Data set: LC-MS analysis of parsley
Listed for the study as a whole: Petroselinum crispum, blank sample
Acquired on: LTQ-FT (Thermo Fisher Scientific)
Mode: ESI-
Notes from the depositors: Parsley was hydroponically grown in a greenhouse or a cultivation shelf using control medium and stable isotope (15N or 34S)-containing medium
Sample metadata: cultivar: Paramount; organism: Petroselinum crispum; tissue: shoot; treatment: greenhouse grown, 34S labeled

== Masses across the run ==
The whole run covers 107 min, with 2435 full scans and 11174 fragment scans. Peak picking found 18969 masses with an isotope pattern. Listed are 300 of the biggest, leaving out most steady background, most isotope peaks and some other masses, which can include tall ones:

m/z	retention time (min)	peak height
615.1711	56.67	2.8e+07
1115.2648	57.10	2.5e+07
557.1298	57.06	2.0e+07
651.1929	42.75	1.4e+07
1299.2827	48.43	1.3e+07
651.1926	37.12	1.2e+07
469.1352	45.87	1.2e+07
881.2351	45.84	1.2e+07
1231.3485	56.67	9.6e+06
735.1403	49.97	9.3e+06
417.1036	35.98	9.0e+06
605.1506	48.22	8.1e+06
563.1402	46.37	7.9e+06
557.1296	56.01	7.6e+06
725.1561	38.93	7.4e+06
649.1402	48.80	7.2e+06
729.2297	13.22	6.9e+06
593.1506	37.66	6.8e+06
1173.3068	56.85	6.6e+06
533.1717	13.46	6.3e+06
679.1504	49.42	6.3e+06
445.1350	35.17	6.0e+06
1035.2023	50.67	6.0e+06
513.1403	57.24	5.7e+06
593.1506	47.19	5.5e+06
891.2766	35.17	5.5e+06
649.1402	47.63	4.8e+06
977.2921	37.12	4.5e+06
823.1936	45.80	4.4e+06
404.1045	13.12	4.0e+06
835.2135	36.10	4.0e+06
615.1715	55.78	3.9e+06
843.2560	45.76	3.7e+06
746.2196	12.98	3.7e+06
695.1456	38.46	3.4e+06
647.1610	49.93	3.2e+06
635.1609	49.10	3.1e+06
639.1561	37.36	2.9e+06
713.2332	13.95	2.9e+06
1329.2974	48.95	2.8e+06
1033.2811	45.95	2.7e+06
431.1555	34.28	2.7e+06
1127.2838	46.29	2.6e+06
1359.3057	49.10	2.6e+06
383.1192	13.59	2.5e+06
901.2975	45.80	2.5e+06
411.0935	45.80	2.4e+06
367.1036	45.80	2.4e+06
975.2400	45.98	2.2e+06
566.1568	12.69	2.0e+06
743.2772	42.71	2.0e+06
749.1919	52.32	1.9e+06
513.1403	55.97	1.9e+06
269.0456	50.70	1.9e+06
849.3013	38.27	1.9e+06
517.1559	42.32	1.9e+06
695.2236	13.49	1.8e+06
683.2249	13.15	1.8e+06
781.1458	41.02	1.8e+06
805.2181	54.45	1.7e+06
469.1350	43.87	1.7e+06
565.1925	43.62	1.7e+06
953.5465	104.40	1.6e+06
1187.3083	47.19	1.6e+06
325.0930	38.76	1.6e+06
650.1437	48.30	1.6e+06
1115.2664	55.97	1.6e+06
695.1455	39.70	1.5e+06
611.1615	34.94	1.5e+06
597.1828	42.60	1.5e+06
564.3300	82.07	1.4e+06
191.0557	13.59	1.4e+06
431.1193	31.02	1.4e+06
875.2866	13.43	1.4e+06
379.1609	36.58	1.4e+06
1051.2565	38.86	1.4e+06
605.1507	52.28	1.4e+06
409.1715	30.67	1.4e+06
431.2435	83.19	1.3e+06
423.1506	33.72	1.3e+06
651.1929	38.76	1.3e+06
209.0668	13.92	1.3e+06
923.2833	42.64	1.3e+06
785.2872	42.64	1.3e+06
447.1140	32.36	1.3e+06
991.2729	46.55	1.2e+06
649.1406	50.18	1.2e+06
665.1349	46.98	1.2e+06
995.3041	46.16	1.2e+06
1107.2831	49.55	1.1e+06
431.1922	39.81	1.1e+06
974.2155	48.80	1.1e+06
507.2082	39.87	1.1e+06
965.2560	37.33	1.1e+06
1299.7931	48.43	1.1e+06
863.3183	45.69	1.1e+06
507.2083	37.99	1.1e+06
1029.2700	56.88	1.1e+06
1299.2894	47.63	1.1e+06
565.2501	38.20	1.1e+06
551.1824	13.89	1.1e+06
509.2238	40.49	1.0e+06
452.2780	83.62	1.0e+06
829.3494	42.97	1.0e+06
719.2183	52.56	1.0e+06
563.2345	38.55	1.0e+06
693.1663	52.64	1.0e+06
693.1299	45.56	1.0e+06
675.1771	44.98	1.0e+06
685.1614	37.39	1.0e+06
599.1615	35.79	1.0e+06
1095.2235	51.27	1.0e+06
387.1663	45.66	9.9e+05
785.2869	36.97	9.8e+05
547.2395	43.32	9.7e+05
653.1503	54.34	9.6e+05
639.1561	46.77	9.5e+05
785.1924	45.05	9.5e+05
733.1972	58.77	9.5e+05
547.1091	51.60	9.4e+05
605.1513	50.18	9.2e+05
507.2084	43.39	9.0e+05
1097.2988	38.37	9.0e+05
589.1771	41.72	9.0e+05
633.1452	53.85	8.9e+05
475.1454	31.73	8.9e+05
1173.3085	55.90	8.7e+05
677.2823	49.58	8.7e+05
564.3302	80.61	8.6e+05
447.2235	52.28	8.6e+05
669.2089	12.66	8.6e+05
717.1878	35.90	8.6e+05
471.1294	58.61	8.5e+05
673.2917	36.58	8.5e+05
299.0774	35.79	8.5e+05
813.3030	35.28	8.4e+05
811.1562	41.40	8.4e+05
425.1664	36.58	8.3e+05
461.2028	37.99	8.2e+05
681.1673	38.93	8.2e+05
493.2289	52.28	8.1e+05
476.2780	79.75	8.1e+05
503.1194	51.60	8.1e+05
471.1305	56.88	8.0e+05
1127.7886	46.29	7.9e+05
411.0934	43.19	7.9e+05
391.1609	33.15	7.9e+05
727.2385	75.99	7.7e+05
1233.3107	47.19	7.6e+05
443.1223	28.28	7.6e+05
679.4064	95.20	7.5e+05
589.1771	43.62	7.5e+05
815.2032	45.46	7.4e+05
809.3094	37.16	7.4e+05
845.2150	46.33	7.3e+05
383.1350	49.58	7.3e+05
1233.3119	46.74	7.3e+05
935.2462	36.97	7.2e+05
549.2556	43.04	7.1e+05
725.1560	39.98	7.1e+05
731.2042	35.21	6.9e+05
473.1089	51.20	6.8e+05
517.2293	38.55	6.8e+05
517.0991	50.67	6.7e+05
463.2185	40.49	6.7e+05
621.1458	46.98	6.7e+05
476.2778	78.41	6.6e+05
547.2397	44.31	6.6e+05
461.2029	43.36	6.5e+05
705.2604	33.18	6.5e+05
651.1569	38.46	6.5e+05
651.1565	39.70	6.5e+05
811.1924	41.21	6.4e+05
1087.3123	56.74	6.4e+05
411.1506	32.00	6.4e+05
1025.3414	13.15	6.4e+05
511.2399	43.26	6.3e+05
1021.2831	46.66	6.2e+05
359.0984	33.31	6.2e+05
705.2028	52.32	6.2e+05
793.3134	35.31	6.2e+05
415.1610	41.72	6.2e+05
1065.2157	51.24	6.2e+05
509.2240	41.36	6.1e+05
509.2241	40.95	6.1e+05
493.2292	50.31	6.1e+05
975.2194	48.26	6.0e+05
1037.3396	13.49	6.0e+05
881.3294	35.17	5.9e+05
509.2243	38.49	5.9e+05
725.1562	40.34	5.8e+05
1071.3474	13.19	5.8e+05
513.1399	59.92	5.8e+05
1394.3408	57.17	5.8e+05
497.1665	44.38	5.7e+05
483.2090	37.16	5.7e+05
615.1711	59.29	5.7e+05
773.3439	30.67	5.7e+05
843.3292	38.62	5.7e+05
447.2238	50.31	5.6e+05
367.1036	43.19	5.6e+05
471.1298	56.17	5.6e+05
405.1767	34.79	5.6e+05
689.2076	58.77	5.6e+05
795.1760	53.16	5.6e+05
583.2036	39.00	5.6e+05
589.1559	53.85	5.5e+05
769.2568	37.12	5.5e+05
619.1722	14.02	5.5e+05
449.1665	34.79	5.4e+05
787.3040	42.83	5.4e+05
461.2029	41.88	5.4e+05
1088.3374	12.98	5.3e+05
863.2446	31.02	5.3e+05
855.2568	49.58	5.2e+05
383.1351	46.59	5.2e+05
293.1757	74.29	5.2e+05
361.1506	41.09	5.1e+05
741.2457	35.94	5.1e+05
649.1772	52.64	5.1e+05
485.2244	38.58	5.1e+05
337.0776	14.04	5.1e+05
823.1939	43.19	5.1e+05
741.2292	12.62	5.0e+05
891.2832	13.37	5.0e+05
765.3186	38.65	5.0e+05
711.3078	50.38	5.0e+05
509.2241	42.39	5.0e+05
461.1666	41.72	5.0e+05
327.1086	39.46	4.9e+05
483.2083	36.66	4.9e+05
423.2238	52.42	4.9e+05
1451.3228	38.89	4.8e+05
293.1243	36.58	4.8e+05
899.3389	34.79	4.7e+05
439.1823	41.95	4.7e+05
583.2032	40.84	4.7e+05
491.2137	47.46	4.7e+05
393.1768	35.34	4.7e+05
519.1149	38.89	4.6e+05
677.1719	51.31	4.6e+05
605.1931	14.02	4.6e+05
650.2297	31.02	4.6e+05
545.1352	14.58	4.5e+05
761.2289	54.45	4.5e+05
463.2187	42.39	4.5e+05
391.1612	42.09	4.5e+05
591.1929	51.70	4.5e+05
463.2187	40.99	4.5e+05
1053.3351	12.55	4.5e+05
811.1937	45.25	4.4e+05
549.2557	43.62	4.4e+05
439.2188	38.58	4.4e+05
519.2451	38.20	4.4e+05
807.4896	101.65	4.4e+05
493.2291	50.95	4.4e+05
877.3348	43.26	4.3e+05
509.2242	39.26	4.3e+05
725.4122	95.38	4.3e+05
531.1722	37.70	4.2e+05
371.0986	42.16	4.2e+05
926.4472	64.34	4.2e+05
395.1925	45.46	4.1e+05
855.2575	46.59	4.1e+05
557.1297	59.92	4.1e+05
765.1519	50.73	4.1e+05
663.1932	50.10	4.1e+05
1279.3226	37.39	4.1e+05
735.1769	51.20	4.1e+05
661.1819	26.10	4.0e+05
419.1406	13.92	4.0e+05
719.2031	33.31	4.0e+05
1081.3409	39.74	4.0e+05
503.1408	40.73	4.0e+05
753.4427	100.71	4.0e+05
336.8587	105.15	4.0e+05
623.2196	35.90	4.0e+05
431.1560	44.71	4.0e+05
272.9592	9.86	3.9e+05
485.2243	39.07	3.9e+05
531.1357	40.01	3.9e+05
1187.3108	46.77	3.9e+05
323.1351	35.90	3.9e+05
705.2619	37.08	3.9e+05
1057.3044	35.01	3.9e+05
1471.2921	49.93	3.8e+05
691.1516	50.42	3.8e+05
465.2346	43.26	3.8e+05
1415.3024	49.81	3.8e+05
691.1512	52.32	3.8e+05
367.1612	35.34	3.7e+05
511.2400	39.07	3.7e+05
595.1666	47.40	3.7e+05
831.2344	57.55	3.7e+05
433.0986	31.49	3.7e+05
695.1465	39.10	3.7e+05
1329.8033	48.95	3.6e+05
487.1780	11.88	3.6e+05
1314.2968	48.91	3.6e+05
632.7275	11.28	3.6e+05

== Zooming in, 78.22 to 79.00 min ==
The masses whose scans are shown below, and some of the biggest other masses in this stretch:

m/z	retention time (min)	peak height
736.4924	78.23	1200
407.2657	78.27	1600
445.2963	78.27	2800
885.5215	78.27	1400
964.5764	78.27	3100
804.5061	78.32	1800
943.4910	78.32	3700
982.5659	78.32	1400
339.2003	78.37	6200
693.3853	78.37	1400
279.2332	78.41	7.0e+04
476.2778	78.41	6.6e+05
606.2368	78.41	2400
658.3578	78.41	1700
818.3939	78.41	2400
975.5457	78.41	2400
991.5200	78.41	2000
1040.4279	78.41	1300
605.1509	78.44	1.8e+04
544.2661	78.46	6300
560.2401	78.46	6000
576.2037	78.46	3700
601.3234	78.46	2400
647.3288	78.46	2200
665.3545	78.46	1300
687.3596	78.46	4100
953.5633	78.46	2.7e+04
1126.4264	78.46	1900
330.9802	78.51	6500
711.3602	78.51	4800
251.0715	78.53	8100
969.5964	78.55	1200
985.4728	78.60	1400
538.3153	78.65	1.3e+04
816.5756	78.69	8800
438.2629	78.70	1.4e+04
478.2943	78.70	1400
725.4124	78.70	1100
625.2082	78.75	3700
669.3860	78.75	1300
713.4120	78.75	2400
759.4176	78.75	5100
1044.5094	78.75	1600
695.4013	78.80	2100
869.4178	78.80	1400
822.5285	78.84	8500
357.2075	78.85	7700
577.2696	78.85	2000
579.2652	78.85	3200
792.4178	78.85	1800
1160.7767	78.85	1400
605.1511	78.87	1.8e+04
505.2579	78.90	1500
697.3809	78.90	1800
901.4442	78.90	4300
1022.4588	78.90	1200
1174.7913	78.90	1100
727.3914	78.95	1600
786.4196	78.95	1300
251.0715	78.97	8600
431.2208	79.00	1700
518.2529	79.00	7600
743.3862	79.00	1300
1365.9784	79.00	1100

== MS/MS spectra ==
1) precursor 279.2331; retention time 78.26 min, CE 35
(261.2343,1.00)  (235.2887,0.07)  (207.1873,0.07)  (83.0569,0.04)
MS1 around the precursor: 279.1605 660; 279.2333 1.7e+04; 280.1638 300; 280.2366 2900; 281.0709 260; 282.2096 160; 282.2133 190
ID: Tentative composition C18H31O2-. This scan alone may not settle the call. Much of the strong signal is not assigned to this ion.

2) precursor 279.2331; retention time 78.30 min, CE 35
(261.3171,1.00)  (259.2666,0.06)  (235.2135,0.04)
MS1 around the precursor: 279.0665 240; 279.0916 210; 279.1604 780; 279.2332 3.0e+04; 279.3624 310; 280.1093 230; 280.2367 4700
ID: Tentative composition C18H31O2-. This scan alone may not settle the call. Much of the strong signal is not assigned to this ion.

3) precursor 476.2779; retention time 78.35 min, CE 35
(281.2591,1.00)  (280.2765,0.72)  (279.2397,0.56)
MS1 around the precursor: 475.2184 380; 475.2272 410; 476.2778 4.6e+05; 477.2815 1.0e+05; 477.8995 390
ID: Tentative composition C23H43NO7P-. This scan alone may not settle the call.

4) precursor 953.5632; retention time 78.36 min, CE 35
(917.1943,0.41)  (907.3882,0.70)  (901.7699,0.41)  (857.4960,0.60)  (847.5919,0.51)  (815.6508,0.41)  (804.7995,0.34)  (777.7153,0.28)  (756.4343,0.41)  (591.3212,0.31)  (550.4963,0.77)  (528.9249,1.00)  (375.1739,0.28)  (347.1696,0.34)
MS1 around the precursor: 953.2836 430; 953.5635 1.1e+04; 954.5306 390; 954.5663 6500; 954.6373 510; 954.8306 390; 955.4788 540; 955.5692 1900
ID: Tentative composition C46H87N2O14P2-. Another ion of the same compound would help confirm this. Much of the strong signal is not assigned to this ion.

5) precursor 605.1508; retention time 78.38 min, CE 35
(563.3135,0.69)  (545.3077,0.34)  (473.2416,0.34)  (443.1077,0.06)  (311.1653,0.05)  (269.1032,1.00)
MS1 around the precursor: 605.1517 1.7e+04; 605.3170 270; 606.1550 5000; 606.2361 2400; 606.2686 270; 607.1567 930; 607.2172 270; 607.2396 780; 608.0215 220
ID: Tentative composition C28H29O15-. This scan alone may not settle the call. Much of the strong signal is not assigned to this ion.

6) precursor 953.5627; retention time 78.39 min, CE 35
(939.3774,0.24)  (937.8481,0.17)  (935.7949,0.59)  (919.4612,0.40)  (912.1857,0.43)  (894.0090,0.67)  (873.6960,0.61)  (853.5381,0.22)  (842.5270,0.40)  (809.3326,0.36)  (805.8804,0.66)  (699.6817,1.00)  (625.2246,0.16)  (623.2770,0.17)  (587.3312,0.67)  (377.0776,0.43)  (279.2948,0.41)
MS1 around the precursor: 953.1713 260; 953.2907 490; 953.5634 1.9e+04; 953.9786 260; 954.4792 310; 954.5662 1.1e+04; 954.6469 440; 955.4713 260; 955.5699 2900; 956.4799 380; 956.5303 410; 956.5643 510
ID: Tentative composition C46H87N2O14P2-. Another ion of the same compound would help confirm this. Much of the strong signal is not assigned to this ion.

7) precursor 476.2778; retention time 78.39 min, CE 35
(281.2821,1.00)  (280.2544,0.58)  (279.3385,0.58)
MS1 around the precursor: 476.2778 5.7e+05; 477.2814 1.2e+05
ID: The ion is C23H43NO7P-. This scan alone may not settle the call. Much of the strong signal is not assigned to this ion.

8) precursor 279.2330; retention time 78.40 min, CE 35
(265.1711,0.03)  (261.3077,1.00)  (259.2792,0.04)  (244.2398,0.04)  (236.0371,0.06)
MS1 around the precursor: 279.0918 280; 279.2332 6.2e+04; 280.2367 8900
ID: Tentative composition C18H31O2-. Much of the strong signal is not assigned to this ion.

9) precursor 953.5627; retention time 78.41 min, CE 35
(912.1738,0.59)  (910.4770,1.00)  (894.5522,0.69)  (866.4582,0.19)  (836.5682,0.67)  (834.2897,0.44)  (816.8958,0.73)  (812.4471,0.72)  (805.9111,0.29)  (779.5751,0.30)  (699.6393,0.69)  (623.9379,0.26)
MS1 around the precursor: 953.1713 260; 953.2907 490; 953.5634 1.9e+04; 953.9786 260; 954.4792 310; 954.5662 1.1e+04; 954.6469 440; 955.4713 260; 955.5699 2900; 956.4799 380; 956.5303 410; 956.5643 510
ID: Tentative composition C46H87N2O14P2-. Another ion of the same compound would help confirm this. Much of the strong signal is not assigned to this ion.

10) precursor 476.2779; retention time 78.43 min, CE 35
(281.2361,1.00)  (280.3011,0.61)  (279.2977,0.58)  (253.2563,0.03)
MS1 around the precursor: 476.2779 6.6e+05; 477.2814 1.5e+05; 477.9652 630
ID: Tentatively the lipid LPE 18:2 (C23H44NO7P, [M-H]-). (p = 0.52).
Peak formulas, by exact mass:
- 280.3011: C19H38N- (C4H5O7P lost)

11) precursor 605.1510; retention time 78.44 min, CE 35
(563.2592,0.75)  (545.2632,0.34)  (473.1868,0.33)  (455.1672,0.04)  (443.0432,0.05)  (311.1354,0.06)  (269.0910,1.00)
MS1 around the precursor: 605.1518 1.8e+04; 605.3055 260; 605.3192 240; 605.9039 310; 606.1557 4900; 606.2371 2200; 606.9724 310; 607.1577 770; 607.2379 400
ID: The ion is C28H29O15-. This scan alone may not settle the call. Much of the strong signal is not assigned to this ion.

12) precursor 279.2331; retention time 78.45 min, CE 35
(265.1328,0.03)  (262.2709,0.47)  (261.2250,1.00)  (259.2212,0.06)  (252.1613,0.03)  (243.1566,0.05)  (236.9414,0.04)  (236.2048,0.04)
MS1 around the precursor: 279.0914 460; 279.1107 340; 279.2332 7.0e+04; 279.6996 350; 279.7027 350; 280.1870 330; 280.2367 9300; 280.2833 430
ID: Tentative composition C18H31O2-. This scan alone may not settle the call.

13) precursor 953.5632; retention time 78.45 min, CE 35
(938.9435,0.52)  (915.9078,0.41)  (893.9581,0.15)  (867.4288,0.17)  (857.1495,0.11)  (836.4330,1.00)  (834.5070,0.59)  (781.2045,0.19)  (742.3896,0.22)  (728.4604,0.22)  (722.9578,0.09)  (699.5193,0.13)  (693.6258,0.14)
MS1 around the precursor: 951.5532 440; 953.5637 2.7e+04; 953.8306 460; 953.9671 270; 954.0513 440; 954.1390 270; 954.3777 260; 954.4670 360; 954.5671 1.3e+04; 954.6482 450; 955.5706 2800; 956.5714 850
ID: Tentative composition C46H87N2O14P2-. Another ion of the same compound would help confirm this.

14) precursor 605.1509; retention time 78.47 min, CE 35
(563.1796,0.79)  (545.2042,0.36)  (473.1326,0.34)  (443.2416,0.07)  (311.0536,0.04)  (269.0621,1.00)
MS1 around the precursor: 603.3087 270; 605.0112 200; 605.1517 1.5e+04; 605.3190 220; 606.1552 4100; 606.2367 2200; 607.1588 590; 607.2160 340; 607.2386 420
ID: Tentative composition C28H29O15-.

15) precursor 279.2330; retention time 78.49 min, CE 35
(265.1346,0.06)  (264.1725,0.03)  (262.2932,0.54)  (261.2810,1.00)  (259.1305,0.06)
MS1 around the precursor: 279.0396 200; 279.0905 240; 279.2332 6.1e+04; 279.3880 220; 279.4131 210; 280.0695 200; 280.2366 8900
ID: Tentative composition C18H31O2-. Much of the strong signal is not assigned to this ion.

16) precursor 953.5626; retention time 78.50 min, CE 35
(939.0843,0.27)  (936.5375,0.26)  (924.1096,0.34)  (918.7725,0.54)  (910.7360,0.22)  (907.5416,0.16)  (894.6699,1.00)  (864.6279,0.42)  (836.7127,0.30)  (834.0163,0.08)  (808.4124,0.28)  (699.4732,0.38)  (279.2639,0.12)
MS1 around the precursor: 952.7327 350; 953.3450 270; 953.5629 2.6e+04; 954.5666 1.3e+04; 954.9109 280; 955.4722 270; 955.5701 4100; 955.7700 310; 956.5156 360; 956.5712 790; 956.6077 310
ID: Tentative composition C46H87N2O14P2-. Another ion of the same compound would help confirm this. Much of the strong signal is not assigned to this ion.

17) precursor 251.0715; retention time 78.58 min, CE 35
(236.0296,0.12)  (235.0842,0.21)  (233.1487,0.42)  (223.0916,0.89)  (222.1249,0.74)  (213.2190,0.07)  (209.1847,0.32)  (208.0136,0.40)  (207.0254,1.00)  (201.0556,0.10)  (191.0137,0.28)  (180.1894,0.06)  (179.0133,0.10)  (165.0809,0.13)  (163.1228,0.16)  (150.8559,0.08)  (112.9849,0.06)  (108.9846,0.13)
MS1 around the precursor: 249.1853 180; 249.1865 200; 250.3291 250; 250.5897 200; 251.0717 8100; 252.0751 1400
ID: The ion is C16H11O3-. This scan alone may not settle the call.

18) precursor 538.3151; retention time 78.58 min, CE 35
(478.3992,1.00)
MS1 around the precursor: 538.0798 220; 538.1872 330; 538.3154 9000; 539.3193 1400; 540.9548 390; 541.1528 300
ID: Tentative composition C25H49NO9P-. Much of the strong signal is not assigned to this ion.

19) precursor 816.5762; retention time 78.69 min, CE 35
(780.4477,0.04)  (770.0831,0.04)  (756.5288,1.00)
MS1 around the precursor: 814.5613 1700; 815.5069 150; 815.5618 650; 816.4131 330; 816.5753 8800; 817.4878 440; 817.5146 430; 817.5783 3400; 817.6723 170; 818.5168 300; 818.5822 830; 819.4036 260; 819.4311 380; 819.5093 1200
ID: Tentative composition C44H83NO10P-.
Peak formulas, by exact mass:
- 756.5288: C42H77O9P-•

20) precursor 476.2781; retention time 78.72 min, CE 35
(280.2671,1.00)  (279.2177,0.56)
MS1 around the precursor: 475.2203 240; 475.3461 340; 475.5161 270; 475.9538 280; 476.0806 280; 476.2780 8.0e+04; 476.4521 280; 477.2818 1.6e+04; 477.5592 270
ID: Tentative composition C23H43NO7P-.

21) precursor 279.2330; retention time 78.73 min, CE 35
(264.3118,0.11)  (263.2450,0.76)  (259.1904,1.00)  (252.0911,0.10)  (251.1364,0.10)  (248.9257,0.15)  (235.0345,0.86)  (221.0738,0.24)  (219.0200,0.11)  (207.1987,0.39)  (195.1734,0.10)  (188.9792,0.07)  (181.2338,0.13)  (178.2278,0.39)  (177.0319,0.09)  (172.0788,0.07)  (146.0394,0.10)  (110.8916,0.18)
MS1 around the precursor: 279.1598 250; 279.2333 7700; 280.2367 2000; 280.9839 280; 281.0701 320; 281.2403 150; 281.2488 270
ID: Tentative composition C18H31O2-. This scan alone may not settle the call. Much of the strong signal is not assigned to this ion.

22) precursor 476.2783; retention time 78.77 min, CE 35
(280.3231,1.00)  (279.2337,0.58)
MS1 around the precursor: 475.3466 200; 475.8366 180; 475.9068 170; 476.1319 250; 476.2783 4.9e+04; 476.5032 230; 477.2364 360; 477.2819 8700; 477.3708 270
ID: Tentative composition C23H43NO7P-. Much of the strong signal is not assigned to this ion.

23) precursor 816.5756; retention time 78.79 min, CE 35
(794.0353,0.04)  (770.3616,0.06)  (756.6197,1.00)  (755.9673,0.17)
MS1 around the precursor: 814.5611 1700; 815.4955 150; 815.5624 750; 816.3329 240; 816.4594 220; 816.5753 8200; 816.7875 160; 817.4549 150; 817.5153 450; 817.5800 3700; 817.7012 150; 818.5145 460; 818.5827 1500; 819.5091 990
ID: The ion is C44H83NO10P-. Much of the strong signal is not assigned to this ion.

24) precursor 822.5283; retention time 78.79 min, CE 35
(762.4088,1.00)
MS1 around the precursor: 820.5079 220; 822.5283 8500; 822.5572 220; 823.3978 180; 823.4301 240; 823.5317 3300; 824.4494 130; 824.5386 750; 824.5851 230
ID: Tentative composition C45H77NO10P-. Much of the strong signal is not assigned to this ion.

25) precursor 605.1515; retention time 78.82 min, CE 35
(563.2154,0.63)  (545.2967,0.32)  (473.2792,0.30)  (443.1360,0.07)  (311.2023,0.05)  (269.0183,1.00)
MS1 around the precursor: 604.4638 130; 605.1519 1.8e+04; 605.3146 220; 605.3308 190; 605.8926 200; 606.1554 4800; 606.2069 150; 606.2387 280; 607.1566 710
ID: The ion is C28H29O15-. This scan alone may not settle the call. Much of the strong signal is not assigned to this ion.

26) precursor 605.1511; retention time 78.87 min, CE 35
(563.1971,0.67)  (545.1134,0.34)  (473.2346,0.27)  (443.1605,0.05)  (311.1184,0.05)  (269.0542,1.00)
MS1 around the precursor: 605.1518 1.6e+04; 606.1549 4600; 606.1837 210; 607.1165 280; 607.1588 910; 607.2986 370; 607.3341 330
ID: The ion is C28H29O15-. This scan alone may not settle the call. Much of the strong signal is not assigned to this ion.

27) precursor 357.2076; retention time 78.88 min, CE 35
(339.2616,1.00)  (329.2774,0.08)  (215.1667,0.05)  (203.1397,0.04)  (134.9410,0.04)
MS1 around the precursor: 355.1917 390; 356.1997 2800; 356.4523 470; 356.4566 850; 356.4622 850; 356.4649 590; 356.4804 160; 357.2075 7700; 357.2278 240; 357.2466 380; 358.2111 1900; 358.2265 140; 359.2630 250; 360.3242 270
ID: The ion is C22H29O4-. This scan alone may not settle the call. Much of the strong signal is not assigned to this ion.

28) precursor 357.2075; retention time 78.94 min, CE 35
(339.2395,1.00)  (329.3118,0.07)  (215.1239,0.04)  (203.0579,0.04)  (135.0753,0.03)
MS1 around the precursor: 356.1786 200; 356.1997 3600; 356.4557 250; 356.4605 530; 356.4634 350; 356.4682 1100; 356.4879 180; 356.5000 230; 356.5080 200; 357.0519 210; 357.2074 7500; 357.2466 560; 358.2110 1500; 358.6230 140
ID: The ion is C22H29O4-. This scan alone may not settle the call. Much of the strong signal is not assigned to this ion.

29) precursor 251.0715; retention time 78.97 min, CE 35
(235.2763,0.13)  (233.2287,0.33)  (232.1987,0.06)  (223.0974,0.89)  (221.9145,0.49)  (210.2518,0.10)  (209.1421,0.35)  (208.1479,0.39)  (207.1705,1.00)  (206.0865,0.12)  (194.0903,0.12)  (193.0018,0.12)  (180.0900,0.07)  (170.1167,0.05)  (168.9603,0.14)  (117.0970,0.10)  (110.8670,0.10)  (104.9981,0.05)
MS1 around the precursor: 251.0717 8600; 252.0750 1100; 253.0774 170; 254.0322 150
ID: The ion is C16H11O3-. This scan alone may not settle the call.

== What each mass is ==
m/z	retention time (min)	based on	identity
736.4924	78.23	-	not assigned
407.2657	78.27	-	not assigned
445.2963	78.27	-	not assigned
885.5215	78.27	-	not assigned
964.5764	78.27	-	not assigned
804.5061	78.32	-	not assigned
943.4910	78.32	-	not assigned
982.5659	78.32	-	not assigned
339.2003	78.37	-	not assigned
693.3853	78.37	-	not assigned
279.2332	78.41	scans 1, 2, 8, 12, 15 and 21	tentatively C18H31O2- (the spectrum may be mixed)
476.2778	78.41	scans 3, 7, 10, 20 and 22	tentatively LPE 18:2, C23H44NO7P [M-H]-
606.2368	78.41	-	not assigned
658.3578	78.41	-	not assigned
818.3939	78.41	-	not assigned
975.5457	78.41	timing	probably [2M+Na-2H]- of the molecule that gives 476.2778 (tentatively LPE 18:2)
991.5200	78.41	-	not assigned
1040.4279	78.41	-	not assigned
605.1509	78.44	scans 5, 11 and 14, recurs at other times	tentatively C28H29O15- (the spectrum may be mixed) (perhaps background, or a peak's tail)
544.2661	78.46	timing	probably [M-H+HCOONa]- of the molecule that gives 476.2778 (tentatively LPE 18:2)
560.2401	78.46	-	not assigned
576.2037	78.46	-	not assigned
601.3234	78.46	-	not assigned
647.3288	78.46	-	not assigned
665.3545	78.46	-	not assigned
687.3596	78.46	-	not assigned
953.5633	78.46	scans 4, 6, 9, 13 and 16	tentatively C46H87N2O14P2- (the spectrum may be mixed)
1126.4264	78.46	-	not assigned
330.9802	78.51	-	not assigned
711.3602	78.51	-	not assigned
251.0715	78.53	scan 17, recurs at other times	probably C16H11O3- (perhaps background, or a peak's tail)
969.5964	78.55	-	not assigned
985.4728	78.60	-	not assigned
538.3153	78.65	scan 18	tentatively C25H49NO9P- (the spectrum may be mixed)
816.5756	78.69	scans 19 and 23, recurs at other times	tentatively C44H83NO10P- (perhaps background, or a peak's tail)
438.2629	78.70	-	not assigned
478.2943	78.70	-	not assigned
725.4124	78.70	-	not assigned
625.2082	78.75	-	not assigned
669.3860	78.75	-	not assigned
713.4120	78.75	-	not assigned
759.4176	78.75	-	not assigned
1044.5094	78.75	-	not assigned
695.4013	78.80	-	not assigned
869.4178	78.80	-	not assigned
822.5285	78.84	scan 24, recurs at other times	tentatively C45H77NO10P- (the spectrum may be mixed) (perhaps background, or a peak's tail)
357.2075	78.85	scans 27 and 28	probably C22H29O4- (the spectrum may be mixed)
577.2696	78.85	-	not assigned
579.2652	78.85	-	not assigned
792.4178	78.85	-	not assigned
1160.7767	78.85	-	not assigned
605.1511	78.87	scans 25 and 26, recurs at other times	probably C28H29O15- (the spectrum may be mixed) (perhaps background, or a peak's tail)
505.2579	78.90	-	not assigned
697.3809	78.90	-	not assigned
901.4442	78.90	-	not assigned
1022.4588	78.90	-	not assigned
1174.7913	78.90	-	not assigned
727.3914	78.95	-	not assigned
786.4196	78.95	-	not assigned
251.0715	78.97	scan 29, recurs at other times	probably C16H11O3- (perhaps background, or a peak's tail)
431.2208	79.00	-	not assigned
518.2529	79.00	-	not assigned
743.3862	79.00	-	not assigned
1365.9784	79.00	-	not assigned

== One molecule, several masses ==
- At 78.41 min, 3 masses probably come from one molecule, tentatively LPE 18:2 (C23H44NO7P): 476.2778 [M-H]-, 544.2661 [M-H+HCOONa]- and 975.5457 [2M+Na-2H]-.